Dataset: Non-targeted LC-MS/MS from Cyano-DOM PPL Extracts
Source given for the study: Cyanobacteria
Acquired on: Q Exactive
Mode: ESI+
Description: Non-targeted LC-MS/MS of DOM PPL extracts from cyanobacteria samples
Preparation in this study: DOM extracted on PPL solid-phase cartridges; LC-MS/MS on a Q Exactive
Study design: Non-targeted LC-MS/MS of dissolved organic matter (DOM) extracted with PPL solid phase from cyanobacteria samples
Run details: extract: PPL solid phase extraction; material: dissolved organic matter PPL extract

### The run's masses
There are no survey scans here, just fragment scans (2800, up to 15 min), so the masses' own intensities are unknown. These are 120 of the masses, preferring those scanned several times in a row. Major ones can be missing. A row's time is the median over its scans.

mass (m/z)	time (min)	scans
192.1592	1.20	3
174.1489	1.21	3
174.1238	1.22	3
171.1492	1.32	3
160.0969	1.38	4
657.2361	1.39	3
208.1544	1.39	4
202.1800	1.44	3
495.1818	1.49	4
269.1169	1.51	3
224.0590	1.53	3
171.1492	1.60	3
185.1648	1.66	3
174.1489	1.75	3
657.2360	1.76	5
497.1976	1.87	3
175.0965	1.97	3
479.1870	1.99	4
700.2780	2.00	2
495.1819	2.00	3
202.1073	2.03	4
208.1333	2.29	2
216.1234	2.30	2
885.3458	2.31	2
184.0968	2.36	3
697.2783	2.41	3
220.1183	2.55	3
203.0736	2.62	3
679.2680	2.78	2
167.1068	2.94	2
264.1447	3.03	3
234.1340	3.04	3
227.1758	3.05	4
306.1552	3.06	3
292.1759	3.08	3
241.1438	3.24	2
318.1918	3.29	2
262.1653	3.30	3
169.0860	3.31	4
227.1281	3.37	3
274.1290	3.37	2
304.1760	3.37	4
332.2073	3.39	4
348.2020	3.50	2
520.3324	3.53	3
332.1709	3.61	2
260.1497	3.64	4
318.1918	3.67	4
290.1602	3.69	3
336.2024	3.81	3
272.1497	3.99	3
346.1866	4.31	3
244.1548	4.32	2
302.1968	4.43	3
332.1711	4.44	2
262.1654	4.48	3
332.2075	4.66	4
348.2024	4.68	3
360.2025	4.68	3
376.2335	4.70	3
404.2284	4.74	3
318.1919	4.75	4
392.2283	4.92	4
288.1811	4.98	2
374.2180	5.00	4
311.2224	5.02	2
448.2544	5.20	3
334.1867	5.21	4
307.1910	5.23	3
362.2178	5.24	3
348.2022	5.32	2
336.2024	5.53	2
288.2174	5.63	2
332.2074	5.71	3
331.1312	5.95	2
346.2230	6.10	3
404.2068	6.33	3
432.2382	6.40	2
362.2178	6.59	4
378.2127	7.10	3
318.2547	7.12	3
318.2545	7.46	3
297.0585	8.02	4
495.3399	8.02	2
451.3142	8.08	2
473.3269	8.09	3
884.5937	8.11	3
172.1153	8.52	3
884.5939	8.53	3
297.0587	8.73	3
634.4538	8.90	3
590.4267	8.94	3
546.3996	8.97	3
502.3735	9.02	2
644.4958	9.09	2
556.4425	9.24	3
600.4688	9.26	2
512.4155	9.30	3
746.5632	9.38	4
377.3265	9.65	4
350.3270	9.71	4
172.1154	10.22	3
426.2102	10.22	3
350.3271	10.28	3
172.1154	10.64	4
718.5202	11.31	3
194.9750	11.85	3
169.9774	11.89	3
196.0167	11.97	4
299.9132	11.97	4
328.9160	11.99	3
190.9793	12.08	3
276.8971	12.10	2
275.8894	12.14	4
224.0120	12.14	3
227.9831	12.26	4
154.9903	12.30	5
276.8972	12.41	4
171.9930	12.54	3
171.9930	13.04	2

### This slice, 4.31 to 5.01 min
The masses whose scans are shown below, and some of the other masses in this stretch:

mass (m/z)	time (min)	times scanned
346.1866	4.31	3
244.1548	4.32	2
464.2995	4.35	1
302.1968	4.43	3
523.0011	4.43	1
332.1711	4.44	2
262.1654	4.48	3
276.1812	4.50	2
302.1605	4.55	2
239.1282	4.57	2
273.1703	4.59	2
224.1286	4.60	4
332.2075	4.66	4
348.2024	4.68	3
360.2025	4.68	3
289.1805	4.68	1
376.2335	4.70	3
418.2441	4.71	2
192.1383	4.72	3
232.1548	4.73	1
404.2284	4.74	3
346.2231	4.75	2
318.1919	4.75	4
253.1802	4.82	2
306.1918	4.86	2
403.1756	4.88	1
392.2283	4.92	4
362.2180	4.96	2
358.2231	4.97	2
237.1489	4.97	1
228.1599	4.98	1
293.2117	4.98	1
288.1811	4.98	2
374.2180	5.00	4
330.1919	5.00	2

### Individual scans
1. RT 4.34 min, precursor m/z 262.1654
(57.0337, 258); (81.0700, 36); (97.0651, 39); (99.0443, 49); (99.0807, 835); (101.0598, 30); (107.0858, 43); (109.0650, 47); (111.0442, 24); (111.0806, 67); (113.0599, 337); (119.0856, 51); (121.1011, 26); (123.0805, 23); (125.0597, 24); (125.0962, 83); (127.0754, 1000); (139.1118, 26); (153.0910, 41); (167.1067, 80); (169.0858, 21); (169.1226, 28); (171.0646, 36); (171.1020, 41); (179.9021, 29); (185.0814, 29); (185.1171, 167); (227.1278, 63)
Likely formula C12H20O5 ([M+NH4]+, ion C12H24NO5+).
Fragment ions:
227.1278 C12H19O4+ (loss of H2O + NH3)
185.1171 C10H17O3+ (loss of C2H7NO2)
171.1020 C9H15O3+ (loss of C3H9NO2)
167.1067 C10H15O2+
153.0910 C9H13O2+
127.0754 C7H11O2+
125.0962 C8H13O+
119.0856 C9H11+
113.0599 C6H9O2+
111.0806 C7H11O+
109.0650 C7H9O+
107.0858 C8H11+
99.0807 C6H11O+
99.0443 C5H7O2+
57.0337 C3H5O+

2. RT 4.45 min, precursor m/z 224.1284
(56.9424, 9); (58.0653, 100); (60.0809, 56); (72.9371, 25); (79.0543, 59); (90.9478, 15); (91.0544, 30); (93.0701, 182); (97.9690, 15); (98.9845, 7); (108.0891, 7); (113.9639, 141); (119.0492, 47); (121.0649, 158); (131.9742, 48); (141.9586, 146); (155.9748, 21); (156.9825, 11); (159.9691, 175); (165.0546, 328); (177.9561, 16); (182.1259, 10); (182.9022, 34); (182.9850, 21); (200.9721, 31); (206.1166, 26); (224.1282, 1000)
Ion formula C12H18NO3+; adduct and structure open.
Fragment ions:
224.1282 C12H18NO3+ precursor
206.1166 C12H16NO2+ (loss of H2O)
165.0546 C9H9O3+ (loss of C3H9N)
121.0649 C8H9O+
119.0492 C8H7O+
93.0701 C7H9+
91.0544 C7H7+
79.0543 C6H7+
60.0809 C3H10N+
58.0653 C3H8N+

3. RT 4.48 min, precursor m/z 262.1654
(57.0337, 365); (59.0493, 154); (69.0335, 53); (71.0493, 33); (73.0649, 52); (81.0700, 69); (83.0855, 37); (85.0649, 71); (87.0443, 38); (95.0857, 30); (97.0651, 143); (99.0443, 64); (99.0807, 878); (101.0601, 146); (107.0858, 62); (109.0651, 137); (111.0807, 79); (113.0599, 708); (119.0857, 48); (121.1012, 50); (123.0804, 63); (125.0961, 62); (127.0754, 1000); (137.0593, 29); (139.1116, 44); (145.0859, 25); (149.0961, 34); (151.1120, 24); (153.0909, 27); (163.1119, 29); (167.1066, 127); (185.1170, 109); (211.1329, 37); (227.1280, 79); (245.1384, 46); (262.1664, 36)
Likely formula C12H20O5 ([M+NH4]+, ion C12H24NO5+).
Fragment ions:
262.1664 C12H24NO5+ precursor
245.1384 C12H21O5+ (loss of NH3)
227.1280 C12H19O4+ (loss of H2O + NH3)
185.1170 C10H17O3+ (loss of C2H7NO2)
167.1066 C10H15O2+
139.1116 C9H15O+
127.0754 C7H11O2+
125.0961 C8H13O+
123.0804 C8H11O+
121.1012 C9H13+
119.0857 C9H11+
113.0599 C6H9O2+
111.0807 C7H11O+
109.0651 C7H9O+
107.0858 C8H11+
101.0601 C5H9O2+
99.0807 C6H11O+
99.0443 C5H7O2+
97.0651 C6H9O+
85.0649 C5H9O+
81.0700 C6H9+
73.0649 C4H9O+
69.0335 C4H5O+
59.0493 C3H7O+
57.0337 C3H5O+

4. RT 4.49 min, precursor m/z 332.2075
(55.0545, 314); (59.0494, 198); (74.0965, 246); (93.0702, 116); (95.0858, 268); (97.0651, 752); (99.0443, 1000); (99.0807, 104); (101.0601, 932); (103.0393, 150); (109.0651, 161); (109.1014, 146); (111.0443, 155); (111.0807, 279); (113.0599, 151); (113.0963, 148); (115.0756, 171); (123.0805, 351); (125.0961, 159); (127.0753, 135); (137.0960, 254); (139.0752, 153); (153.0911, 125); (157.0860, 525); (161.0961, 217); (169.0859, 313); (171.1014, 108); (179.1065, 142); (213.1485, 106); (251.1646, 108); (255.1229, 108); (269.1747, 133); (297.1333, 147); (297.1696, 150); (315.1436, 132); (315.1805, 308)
Ion formula C16H30NO6+; adduct and structure open.
Fragment ions:
315.1805 C16H27O6+ (loss of NH3)
297.1696 C16H25O5+ (loss of H2O + NH3)
269.1747 C15H25O4+ (loss of CH5NO2)
255.1229 C13H19O5+
251.1646 C15H23O3+
213.1485 C12H21O3+
179.1065 C11H15O2+
171.1014 C9H15O3+
169.0859 C9H13O3+
161.0961 C11H13O+
157.0860 C8H13O3+
153.0911 C9H13O2+
139.0752 C8H11O2+
137.0960 C9H13O+
127.0753 C7H11O2+
125.0961 C8H13O+
123.0805 C8H11O+
115.0756 C6H11O2+
113.0963 C7H13O+
113.0599 C6H9O2+
111.0807 C7H11O+
111.0443 C6H7O2+
109.1014 C8H13+
109.0651 C7H9O+
103.0393 C4H7O3+
101.0601 C5H9O2+
99.0807 C6H11O+
99.0443 C5H7O2+
97.0651 C6H9O+
95.0858 C7H11+
93.0702 C7H9+
59.0494 C3H7O+
55.0545 C4H7+

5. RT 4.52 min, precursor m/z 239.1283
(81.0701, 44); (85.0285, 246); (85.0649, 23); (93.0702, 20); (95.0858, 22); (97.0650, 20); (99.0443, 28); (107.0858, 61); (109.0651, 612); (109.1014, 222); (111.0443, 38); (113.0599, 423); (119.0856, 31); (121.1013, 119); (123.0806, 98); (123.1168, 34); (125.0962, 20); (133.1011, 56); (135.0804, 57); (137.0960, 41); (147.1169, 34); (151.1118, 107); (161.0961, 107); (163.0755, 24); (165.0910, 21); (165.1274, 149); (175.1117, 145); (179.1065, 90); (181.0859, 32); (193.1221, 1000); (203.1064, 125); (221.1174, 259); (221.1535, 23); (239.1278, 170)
Likely formula C13H18O4 ([M+H]+, ion C13H19O4+).
Fragment ions:
239.1278 C13H19O4+ precursor
221.1174 C13H17O3+ (loss of H2O)
203.1064 C13H15O2+ (loss of 2 H2O)
193.1221 C12H17O2+ (loss of CH2O2)
179.1065 C11H15O2+ (loss of C2H4O2)
175.1117 C12H15O+ (loss of CH2O2 + H2O)
165.1274 C11H17O+ (loss of C2H2O3)
161.0961 C11H13O+ (loss of C2H6O3)
151.1118 C10H15O+ (loss of C3H4O3)
137.0960 C9H13O+
135.0804 C9H11O+
133.1011 C10H13+
123.0806 C8H11O+
121.1013 C9H13+
113.0599 C6H9O2+
109.1014 C8H13+
109.0651 C7H9O+
107.0858 C8H11+
85.0285 C4H5O2+
81.0701 C6H9+

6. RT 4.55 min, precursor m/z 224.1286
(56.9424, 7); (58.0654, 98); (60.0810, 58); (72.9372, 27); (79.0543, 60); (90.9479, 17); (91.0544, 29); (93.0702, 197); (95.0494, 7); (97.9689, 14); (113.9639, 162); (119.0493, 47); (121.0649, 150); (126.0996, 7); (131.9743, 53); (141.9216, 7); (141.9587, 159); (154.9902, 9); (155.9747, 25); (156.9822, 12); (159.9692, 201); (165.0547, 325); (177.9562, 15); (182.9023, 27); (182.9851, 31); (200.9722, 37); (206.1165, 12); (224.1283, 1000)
Ion formula C12H18NO3+; adduct and structure open.
Fragment ions:
224.1283 C12H18NO3+ precursor
165.0547 C9H9O3+ (loss of C3H9N)
121.0649 C8H9O+
119.0493 C8H7O+
93.0702 C7H9+
91.0544 C7H7+
79.0543 C6H7+
60.0810 C3H10N+
58.0654 C3H8N+

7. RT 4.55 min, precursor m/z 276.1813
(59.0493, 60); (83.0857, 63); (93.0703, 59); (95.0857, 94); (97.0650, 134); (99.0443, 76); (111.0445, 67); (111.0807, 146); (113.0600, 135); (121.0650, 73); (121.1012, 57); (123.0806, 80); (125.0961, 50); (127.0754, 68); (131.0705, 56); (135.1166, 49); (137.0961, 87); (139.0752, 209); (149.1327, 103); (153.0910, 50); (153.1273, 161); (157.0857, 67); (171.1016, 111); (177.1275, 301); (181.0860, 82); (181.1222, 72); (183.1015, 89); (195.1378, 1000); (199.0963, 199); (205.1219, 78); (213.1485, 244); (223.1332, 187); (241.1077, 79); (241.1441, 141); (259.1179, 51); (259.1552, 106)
Ion formula C13H26NO5+; adduct and structure open.
Fragment ions:
259.1552 C13H23O5+ (loss of NH3)
241.1441 C13H21O4+ (loss of H2O + NH3)
223.1332 C13H19O3+ (loss of 2 H2O + NH3)
213.1485 C12H21O3+ (loss of CH5NO2)
205.1219 C13H17O2+
199.0963 C10H15O4+
195.1378 C12H19O2+
183.1015 C10H15O3+
181.1222 C11H17O2+
181.0860 C10H13O3+
177.1275 C12H17O+
171.1016 C9H15O3+
157.0857 C8H13O3+
153.1273 C10H17O+
149.1327 C11H17+
139.0752 C8H11O2+
137.0961 C9H13O+
135.1166 C10H15+
131.0705 C6H11O3+
127.0754 C7H11O2+
125.0961 C8H13O+
123.0806 C8H11O+
121.1012 C9H13+
121.0650 C8H9O+
113.0600 C6H9O2+
111.0807 C7H11O+
111.0445 C6H7O2+
99.0443 C5H7O2+
97.0650 C6H9O+
95.0857 C7H11+
93.0703 C7H9+
83.0857 C6H11+
59.0493 C3H7O+

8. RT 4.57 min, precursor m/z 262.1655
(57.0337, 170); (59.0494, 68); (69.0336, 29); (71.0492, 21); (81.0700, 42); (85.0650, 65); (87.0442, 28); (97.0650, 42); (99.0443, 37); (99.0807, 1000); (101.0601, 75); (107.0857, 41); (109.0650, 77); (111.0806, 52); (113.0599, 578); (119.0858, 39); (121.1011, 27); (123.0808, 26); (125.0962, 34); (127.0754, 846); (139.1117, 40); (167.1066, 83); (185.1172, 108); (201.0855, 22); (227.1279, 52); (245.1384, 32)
Likely formula C12H20O5 ([M+NH4]+, ion C12H24NO5+).
Fragment ions:
227.1279 C12H19O4+ (loss of H2O + NH3)
185.1172 C10H17O3+ (loss of C2H7NO2)
167.1066 C10H15O2+
139.1117 C9H15O+
127.0754 C7H11O2+
113.0599 C6H9O2+
111.0806 C7H11O+
109.0650 C7H9O+
107.0857 C8H11+
101.0601 C5H9O2+
99.0807 C6H11O+
97.0650 C6H9O+
85.0650 C5H9O+
81.0700 C6H9+
59.0494 C3H7O+
57.0337 C3H5O+

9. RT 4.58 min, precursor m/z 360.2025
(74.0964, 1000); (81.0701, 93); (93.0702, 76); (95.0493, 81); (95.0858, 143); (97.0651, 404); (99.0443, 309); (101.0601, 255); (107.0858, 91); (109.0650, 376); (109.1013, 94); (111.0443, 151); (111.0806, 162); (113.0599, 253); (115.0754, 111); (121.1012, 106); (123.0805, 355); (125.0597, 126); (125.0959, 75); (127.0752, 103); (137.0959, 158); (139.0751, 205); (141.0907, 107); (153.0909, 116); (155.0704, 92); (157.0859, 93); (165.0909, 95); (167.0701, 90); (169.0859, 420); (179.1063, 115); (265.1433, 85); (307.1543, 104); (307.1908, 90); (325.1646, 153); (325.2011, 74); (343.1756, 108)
Ion formula C17H30NO7+; adduct and structure open.
Fragment ions:
343.1756 C17H27O7+ (loss of NH3)
325.1646 C17H25O6+ (loss of H2O + NH3)
307.1543 C17H23O5+ (loss of 2 H2O + NH3)
265.1433 C15H21O4+
179.1063 C11H15O2+
169.0859 C9H13O3+
167.0701 C9H11O3+
165.0909 C10H13O2+
157.0859 C8H13O3+
155.0704 C8H11O3+
153.0909 C9H13O2+
141.0907 C8H13O2+
139.0751 C8H11O2+
137.0959 C9H13O+
127.0752 C7H11O2+
125.0959 C8H13O+
125.0597 C7H9O2+
123.0805 C8H11O+
121.1012 C9H13+
115.0754 C6H11O2+
113.0599 C6H9O2+
111.0806 C7H11O+
111.0443 C6H7O2+
109.1013 C8H13+
109.0650 C7H9O+
107.0858 C8H11+
101.0601 C5H9O2+
99.0443 C5H7O2+
97.0651 C6H9O+
95.0858 C7H11+
95.0493 C6H7O+
93.0702 C7H9+
81.0701 C6H9+

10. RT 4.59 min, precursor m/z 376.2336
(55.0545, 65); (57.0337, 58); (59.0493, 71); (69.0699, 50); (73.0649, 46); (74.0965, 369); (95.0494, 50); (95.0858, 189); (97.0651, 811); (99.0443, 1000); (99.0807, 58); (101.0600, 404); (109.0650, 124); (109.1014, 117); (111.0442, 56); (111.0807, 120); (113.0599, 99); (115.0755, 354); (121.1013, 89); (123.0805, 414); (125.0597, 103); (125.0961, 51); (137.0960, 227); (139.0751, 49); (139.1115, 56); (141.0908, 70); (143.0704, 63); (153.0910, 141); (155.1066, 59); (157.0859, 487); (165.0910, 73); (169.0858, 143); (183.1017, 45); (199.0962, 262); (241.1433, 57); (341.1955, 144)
Ion formula C18H34NO7+; adduct and structure open.
Fragment ions:
341.1955 C18H29O6+ (loss of H2O + NH3)
241.1433 C13H21O4+
199.0962 C10H15O4+
183.1017 C10H15O3+
169.0858 C9H13O3+
165.0910 C10H13O2+
157.0859 C8H13O3+
155.1066 C9H15O2+
153.0910 C9H13O2+
143.0704 C7H11O3+
141.0908 C8H13O2+
139.1115 C9H15O+
139.0751 C8H11O2+
137.0960 C9H13O+
125.0961 C8H13O+
125.0597 C7H9O2+
123.0805 C8H11O+
121.1013 C9H13+
115.0755 C6H11O2+
113.0599 C6H9O2+
111.0807 C7H11O+
111.0442 C6H7O2+
109.1014 C8H13+
109.0650 C7H9O+
101.0600 C5H9O2+
99.0807 C6H11O+
99.0443 C5H7O2+
97.0651 C6H9O+
95.0858 C7H11+
95.0494 C6H7O+
73.0649 C4H9O+
69.0699 C5H9+
59.0493 C3H7O+
57.0337 C3H5O+
55.0545 C4H7+

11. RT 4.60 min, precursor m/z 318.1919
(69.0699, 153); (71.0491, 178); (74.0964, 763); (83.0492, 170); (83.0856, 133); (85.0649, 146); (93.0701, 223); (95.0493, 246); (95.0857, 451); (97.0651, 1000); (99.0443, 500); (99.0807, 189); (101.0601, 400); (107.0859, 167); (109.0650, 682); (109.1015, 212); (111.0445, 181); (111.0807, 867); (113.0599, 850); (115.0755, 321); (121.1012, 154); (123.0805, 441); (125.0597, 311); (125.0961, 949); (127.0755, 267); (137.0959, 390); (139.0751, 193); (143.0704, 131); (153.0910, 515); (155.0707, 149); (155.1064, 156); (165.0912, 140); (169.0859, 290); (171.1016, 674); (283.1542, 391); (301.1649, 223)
Best ion formula, uncertain: C15H28NO6+.
Fragment ions:
301.1649 C15H25O6+ (loss of NH3)
283.1542 C15H23O5+ (loss of H2O + NH3)
171.1016 C9H15O3+
169.0859 C9H13O3+
165.0912 C10H13O2+
155.1064 C9H15O2+
155.0707 C8H11O3+
153.0910 C9H13O2+
143.0704 C7H11O3+
139.0751 C8H11O2+
137.0959 C9H13O+
127.0755 C7H11O2+
125.0961 C8H13O+
125.0597 C7H9O2+
123.0805 C8H11O+
121.1012 C9H13+
115.0755 C6H11O2+
113.0599 C6H9O2+
111.0807 C7H11O+
111.0445 C6H7O2+
109.1015 C8H13+
109.0650 C7H9O+
107.0859 C8H11+
101.0601 C5H9O2+
99.0807 C6H11O+
99.0443 C5H7O2+
97.0651 C6H9O+
95.0857 C7H11+
95.0493 C6H7O+
93.0701 C7H9+
85.0649 C5H9O+
83.0856 C6H11+
83.0492 C5H7O+
71.0491 C4H7O+
69.0699 C5H9+

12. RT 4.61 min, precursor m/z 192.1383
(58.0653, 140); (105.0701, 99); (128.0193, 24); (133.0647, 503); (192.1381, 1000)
Ion formula C12H18NO+; adduct and structure open.
Fragment ions:
192.1381 C12H18NO+ precursor
133.0647 C9H9O+ (loss of C3H9N)
105.0701 C8H9+ (loss of C4H9NO)
58.0653 C3H8N+

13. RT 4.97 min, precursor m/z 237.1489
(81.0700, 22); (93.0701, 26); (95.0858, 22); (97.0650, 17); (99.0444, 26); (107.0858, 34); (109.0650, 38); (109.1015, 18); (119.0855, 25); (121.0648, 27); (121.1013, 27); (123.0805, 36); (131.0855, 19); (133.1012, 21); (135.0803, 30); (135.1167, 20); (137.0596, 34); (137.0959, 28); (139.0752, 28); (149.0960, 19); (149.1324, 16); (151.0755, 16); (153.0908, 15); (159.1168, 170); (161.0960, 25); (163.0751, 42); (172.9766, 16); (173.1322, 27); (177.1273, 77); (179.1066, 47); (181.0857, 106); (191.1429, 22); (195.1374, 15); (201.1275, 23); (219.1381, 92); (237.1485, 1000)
Likely formula C14H20O3 ([M+H]+, ion C14H21O3+).
Fragment ions:
237.1485 C14H21O3+ precursor
219.1381 C14H19O2+ (loss of H2O)
201.1275 C14H17O+ (loss of 2 H2O)
195.1374 C12H19O2+ (loss of C2H2O)
191.1429 C13H19O+ (loss of CH2O2)
181.0857 C10H13O3+ (loss of C4H8)
179.1066 C11H15O2+ (loss of C3H6O)
177.1273 C12H17O+ (loss of C2H4O2)
173.1322 C13H17+ (loss of CH2O2 + H2O)
163.0751 C10H11O2+ (loss of C4H10O)
161.0960 C11H13O+ (loss of C3H8O2)
159.1168 C12H15+ (loss of C2H6O3)
153.0908 C9H13O2+ (loss of C5H8O)
151.0755 C9H11O2+ (loss of C5H10O)
149.1324 C11H17+ (loss of C3H4O3)
149.0960 C10H13O+ (loss of C4H8O2)
139.0752 C8H11O2+ (loss of C6H10O)
137.0959 C9H13O+
137.0596 C8H9O2+
135.1167 C10H15+
135.0803 C9H11O+
133.1012 C10H13+
131.0855 C10H11+
123.0805 C8H11O+
121.1013 C9H13+
121.0648 C8H9O+
119.0855 C9H11+
109.1015 C8H13+
109.0650 C7H9O+
107.0858 C8H11+
99.0444 C5H7O2+
97.0650 C6H9O+
95.0858 C7H11+
93.0701 C7H9+
81.0700 C6H9+

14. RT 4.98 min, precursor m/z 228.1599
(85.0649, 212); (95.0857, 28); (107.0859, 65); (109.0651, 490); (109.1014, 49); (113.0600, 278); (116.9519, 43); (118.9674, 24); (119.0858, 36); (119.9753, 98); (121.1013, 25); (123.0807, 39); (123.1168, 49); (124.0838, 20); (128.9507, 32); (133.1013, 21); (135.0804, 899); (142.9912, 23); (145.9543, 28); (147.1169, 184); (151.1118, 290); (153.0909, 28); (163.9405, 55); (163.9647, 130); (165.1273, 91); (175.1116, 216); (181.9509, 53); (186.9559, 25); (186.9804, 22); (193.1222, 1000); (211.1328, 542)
Ion formula C12H22NO3+; adduct and structure open.
Fragment ions:
211.1328 C12H19O3+ (loss of NH3)
193.1222 C12H17O2+ (loss of H2O + NH3)
175.1116 C12H15O+ (loss of 2 H2O + NH3)
165.1273 C11H17O+ (loss of CH5NO2)
151.1118 C10H15O+ (loss of C2H7NO2)
147.1169 C11H15+
135.0804 C9H11O+
123.1168 C9H15+
113.0600 C6H9O2+
109.1014 C8H13+
109.0651 C7H9O+
107.0859 C8H11+
85.0649 C5H9O+

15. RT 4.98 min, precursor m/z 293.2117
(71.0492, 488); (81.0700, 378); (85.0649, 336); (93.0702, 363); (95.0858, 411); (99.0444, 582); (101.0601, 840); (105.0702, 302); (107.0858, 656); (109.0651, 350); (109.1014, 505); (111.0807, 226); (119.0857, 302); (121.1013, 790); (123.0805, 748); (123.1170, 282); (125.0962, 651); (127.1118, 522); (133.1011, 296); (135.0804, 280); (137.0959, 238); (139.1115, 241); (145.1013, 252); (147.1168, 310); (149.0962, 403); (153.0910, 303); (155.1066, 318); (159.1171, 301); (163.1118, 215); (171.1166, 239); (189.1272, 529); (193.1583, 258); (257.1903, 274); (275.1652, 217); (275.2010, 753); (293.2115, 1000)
Ion formula C18H29O3+; adduct and structure open.
Fragment ions:
293.2115 C18H29O3+ precursor
275.2010 C18H27O2+ (loss of H2O)
257.1903 C18H25O+ (loss of 2 H2O)
193.1583 C13H21O+
189.1272 C13H17O+
163.1118 C11H15O+
159.1171 C12H15+
155.1066 C9H15O2+
153.0910 C9H13O2+
149.0962 C10H13O+
147.1168 C11H15+
145.1013 C11H13+
139.1115 C9H15O+
137.0959 C9H13O+
135.0804 C9H11O+
133.1011 C10H13+
127.1118 C8H15O+
125.0962 C8H13O+
123.1170 C9H15+
123.0805 C8H11O+
121.1013 C9H13+
119.0857 C9H11+
111.0807 C7H11O+
109.1014 C8H13+
109.0651 C7H9O+
107.0858 C8H11+
105.0702 C8H9+
101.0601 C5H9O2+
99.0444 C5H7O2+
95.0858 C7H11+
93.0702 C7H9+
85.0649 C5H9O+
81.0700 C6H9+
71.0492 C4H7O+

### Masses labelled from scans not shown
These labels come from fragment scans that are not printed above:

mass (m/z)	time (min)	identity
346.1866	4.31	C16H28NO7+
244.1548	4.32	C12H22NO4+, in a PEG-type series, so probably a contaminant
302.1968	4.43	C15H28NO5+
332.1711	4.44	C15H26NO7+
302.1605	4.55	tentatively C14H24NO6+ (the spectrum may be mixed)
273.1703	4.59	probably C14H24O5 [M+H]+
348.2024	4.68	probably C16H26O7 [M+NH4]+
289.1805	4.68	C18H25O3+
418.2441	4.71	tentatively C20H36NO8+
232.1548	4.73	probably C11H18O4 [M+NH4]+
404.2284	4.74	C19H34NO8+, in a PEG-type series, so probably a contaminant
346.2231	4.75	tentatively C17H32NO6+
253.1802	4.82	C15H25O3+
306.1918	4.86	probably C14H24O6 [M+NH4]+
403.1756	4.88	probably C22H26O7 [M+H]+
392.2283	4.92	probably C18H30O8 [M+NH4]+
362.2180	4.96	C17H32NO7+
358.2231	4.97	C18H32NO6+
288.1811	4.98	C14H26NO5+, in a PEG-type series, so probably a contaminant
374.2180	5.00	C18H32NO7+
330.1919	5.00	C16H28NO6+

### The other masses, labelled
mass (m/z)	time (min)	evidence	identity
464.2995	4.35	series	probably a PEG-type polymer or detergent, in a series 44.026 Da apart in neutral mass
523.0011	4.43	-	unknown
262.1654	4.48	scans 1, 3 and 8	probably C12H20O5 [M+NH4]+
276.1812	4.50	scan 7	C13H26NO5+
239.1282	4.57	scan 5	probably C13H18O4 [M+H]+
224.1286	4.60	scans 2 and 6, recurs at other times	C12H18NO3+ (perhaps background, or a peak's tail)
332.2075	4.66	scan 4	C16H30NO6+, in a PEG-type series, so probably a contaminant
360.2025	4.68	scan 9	C17H30NO7+, in a PEG-type series, so probably a contaminant
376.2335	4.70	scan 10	C18H34NO7+, in a PEG-type series, so probably a contaminant
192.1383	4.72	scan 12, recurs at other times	C12H18NO+ (perhaps background, or a peak's tail)
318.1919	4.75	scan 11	tentatively C15H28NO6+
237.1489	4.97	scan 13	probably C14H20O3 [M+H]+
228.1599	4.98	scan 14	C12H22NO3+
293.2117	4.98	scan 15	C18H29O3+